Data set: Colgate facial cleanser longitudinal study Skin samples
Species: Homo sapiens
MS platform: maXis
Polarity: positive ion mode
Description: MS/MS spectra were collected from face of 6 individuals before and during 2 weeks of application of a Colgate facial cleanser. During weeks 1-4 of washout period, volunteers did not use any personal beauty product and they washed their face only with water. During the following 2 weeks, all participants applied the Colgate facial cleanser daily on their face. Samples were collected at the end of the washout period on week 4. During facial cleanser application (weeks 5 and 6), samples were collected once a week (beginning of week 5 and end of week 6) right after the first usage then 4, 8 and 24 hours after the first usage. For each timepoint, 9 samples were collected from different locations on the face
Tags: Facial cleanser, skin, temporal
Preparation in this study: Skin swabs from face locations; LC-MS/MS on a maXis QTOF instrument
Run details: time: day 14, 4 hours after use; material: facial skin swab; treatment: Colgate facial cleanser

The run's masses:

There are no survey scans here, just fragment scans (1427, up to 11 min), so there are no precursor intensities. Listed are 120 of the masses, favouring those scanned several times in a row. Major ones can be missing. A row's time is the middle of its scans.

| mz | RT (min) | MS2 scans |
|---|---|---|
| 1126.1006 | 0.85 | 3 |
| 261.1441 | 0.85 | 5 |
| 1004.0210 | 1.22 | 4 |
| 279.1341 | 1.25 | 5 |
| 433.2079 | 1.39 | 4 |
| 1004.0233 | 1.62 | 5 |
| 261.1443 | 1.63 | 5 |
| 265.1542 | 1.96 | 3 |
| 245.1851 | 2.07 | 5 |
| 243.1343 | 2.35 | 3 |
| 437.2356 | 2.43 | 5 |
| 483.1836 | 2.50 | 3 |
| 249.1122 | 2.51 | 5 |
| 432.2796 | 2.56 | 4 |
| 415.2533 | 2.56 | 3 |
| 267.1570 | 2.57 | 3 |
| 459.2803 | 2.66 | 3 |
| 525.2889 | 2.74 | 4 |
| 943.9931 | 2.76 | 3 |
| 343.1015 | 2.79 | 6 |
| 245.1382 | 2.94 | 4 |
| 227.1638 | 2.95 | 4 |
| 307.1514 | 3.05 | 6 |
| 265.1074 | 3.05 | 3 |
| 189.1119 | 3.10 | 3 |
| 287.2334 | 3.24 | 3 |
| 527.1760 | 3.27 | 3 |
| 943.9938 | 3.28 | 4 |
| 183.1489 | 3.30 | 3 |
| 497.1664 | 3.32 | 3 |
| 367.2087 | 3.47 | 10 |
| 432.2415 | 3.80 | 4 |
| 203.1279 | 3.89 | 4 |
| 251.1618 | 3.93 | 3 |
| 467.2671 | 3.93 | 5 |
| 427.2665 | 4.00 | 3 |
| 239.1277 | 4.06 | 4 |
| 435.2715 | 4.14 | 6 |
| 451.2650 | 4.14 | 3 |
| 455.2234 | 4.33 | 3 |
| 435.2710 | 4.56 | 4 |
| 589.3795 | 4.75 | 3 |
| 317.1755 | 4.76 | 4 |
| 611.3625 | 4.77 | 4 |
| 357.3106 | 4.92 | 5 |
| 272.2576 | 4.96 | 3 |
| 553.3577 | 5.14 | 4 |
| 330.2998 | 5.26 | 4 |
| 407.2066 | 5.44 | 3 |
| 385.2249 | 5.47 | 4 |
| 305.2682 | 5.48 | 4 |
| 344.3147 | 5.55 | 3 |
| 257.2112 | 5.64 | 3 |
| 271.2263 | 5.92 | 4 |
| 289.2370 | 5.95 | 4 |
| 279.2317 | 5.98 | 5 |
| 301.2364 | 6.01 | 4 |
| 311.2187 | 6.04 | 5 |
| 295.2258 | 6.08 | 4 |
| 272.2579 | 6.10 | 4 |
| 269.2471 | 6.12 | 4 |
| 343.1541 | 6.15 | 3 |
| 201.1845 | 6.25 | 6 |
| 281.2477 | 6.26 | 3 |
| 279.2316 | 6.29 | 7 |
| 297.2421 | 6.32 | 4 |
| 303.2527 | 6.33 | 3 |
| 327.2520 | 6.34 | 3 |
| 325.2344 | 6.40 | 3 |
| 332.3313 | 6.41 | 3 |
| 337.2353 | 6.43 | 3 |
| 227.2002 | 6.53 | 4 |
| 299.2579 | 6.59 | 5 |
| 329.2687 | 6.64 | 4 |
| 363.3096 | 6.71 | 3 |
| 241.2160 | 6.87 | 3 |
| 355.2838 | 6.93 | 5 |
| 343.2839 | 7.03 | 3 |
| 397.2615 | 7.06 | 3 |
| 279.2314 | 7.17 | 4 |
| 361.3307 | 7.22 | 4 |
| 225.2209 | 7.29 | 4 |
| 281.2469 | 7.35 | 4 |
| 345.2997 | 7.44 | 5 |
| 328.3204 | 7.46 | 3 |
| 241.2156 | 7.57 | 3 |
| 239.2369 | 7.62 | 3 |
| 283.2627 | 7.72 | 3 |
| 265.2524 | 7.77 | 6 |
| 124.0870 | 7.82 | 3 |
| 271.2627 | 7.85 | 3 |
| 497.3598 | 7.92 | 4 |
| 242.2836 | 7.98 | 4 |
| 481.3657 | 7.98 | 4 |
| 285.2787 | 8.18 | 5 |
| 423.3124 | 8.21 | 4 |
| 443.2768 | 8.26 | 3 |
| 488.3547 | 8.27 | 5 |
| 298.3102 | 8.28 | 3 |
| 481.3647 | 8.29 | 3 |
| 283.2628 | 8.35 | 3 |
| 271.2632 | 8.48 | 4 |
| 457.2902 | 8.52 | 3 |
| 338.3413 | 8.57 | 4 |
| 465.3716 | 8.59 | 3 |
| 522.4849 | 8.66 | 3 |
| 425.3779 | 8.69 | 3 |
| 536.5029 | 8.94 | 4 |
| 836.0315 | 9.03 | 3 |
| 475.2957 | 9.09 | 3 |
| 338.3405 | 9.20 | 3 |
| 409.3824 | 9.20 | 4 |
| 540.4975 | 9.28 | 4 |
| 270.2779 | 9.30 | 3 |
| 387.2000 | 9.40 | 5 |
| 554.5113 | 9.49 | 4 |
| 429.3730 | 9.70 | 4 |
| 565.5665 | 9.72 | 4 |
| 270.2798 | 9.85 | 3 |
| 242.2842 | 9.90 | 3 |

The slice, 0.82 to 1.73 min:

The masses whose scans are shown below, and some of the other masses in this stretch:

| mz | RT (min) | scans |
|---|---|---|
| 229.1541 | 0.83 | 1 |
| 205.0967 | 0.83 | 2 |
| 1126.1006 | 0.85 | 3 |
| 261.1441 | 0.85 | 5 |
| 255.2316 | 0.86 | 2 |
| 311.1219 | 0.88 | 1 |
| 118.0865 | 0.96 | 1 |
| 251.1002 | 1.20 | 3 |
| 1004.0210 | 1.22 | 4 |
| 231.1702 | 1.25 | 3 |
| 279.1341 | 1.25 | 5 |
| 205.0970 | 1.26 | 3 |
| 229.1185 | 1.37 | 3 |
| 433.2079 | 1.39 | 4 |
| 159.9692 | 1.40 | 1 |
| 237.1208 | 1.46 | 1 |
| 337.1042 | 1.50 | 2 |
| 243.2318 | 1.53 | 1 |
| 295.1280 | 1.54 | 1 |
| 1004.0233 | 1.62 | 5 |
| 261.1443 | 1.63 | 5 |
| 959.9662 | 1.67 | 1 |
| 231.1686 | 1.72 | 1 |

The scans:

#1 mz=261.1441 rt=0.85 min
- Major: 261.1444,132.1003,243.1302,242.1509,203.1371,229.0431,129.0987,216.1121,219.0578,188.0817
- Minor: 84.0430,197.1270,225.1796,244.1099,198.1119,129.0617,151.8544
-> Ion C11H21N2O5+, likely [M+H]+ of C11H20N2O5; structure open.

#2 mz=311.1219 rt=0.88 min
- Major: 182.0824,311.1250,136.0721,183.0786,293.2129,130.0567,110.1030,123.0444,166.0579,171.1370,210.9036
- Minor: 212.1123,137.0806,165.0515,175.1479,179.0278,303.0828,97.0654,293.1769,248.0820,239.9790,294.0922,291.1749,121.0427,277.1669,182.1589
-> Likely Glutamyltyrosine, NC(CCC(=O)NC(Cc1ccc(O)cc1)C(=O)O)C(=O)O or a close isomer (C14H18N2O6, [M+H]+). Confidence 0.75. Likely class: Carboxylic acids and derivatives.
Chance of each structure for C14H18N2O6 [M+H]+: Glutamyltyrosine, NC(CCC(=O)NC(Cc1ccc(O)cc1)C(=O)O)C(=O)O: 42%; alpha-Glutamyl-Tyrosine, NC(CCC(=O)O)C(=O)NC(Cc1ccc(O)cc1)C(=O)O: 8%; something else: 50%

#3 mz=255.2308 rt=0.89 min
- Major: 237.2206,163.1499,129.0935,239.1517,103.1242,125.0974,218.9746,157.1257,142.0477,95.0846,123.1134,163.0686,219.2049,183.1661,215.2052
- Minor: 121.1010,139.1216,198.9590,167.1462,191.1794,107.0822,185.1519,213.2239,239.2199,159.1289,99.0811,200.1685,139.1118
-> Ion C16H31O2+, likely [M+H]+ of C16H30O2; structure open. Much of the strong signal is not assigned to this ion.

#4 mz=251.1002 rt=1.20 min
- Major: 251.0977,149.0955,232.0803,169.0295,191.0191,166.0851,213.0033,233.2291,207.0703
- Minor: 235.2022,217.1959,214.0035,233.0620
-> Ion formula probably C10H16N2NaO4+. This ion alone may not settle the call.

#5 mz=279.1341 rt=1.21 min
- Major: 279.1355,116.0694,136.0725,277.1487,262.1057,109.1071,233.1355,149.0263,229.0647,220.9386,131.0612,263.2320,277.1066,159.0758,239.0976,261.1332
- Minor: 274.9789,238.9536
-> Ion formula probably C14H19N2O4+. This scan alone may not settle the call.

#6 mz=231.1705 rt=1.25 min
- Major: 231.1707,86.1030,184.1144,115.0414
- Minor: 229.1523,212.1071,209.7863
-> Ion formula C11H23N2O3+; adduct and structure open. This scan alone may not settle the call.

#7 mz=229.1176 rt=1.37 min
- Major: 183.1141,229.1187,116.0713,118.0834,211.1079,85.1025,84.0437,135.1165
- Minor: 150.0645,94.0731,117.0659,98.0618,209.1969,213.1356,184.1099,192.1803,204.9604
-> Ion formula C10H17N2O4+; adduct and structure open. This scan alone may not settle the call.

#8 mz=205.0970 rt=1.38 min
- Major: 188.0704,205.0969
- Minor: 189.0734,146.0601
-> Ion formula C11H13N2O2+; adduct and structure open. Confidence 1.00. Likely class: Indoles and derivatives.

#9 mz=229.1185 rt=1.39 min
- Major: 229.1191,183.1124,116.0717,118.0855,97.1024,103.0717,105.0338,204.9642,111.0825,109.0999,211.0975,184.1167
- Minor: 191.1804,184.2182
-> Ion formula C10H17N2O4+; adduct and structure open. This scan alone may not settle the call.

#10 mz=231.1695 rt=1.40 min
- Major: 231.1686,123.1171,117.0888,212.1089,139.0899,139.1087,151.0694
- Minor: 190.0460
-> Ion formula probably C11H23N2O3+. This scan alone may not settle the call.

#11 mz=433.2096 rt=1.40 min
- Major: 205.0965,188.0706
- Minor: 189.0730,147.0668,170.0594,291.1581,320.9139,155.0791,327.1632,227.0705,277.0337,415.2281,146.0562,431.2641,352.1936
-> Ion C21H29N4O6+, likely [M+H]+ of C21H28N4O6; structure open. This scan alone may not settle the call. Confidence 0.90.

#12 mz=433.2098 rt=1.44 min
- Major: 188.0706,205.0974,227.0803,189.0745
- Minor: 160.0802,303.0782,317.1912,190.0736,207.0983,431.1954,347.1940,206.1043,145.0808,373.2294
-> Ion C21H29N4O6+, likely [M+H]+ of C21H28N4O6; structure open. This scan alone may not settle the call. Confidence 0.84.

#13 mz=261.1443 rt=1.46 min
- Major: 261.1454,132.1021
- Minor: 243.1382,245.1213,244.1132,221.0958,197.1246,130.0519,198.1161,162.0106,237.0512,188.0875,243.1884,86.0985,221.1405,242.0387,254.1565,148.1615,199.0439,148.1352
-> [M+H]+ of C11H20N2O5; a weak lead is gamma-Glutamylleucine, CC(C)CC(NC(=O)CCC(N)C(=O)O)C(=O)O or something close to it.

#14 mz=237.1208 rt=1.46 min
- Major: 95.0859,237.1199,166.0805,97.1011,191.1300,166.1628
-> Ion formula probably C12H17N2O3+. This scan alone may not settle the call. Confidence 0.64.
Chance of each structure for C12H16N2O3 [M+H]+: Ala-phe, CC(N)C(=O)NC(Cc1ccccc1)C(=O)O: 15%; something else: 85%

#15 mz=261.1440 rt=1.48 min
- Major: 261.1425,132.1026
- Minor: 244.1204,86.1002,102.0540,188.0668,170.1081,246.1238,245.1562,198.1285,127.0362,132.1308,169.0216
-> [M+H]+ of C11H20N2O5; a weak lead is gamma-Glutamylleucine, CC(C)CC(NC(=O)CCC(N)C(=O)O)C(=O)O or something close to it. Confidence 0.53. Likely class: Carboxylic acids and derivatives.
Chance of each structure for C11H20N2O5 [M+H]+: gamma-Glutamylleucine, CC(C)CC(NC(=O)CCC(N)C(=O)O)C(=O)O: 38%; gamma-Glu-Ile, CCC(C)C(NC(=O)CCC(N)C(=O)O)C(=O)O: 16%; Glu-Leu, CC(C)CC(NC(=O)C(N)CCC(=O)O)C(=O)O: 10%; 2-[[(4S)-4-amino-4-carboxybutanoyl]amino]hexanoic acid, CCCCC(NC(=O)CCC(N)C(=O)O)C(=O)O: 4%; something else: 32%

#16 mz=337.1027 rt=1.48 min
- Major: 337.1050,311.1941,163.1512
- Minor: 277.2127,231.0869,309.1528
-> Ion formula probably C18H18NaO5+. This ion alone may not settle the call.

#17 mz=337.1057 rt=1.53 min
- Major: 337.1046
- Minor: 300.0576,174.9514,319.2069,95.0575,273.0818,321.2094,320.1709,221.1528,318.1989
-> Ion formula probably C18H18NaO5+. This ion alone may not settle the call.

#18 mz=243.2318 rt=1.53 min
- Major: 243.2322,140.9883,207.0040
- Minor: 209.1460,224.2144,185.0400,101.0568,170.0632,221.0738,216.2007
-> Ion formula probably C15H31O2+.

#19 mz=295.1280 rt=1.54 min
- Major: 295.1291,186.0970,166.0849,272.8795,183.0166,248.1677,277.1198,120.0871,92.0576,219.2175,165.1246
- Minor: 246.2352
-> Ion formula probably C14H19N2O5+. This scan alone may not settle the call.

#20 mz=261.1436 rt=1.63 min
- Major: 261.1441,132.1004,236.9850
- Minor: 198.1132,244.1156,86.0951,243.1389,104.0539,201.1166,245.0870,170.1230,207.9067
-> [M+H]+ of C11H20N2O5; a weak lead is gamma-Glutamylleucine, CC(C)CC(NC(=O)CCC(N)C(=O)O)C(=O)O or something close to it. Confidence 0.58. Likely class: Carboxylic acids and derivatives. This scan alone may not settle the call.

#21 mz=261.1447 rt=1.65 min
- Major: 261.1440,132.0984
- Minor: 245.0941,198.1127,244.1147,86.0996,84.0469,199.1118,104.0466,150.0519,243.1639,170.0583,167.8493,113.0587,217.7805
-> Ion formula C11H21N2O5+; adduct and structure open.

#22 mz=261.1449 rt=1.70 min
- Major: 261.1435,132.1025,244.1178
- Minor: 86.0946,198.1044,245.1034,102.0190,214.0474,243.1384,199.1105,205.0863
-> [M+H]+ of C11H20N2O5; a weak lead is gamma-Glutamylleucine, CC(C)CC(NC(=O)CCC(N)C(=O)O)C(=O)O or something close to it.

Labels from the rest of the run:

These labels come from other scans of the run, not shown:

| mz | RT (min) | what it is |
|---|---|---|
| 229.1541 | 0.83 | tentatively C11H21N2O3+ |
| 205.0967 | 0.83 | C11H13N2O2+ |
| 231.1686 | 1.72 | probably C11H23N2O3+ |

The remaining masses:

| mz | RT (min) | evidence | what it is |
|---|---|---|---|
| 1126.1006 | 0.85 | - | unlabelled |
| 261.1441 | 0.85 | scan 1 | probably C11H20N2O5 [M+H]+ |
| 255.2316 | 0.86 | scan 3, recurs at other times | probably C16H30O2 [M+H]+ (the spectrum may be mixed) (perhaps background, or a peak's tail) |
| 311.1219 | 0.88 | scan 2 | likely Glutamyltyrosine or an isomer, C14H18N2O6 [M+H]+ |
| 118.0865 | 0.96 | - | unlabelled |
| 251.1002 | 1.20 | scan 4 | tentatively C10H16N2NaO4+ |
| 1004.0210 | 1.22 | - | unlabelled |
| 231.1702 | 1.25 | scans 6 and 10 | probably C11H23N2O3+ |
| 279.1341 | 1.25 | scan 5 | tentatively C14H19N2O4+ |
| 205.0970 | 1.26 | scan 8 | C11H13N2O2+ |
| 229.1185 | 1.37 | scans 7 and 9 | probably C10H17N2O4+ |
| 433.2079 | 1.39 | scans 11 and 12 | probably C21H28N4O6 [M+H]+ |
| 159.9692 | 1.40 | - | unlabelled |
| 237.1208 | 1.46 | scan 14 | tentatively C12H17N2O3+ |
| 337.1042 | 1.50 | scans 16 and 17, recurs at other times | tentatively C18H18NaO5+ (perhaps background, or a peak's tail) |
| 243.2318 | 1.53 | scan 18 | tentatively C15H31O2+ |
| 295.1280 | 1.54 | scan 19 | tentatively C14H19N2O5+ |
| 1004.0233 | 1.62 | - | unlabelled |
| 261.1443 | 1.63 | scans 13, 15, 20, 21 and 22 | tentatively gamma-Glutamylleucine or an isomer, C11H20N2O5 [M+H]+ |
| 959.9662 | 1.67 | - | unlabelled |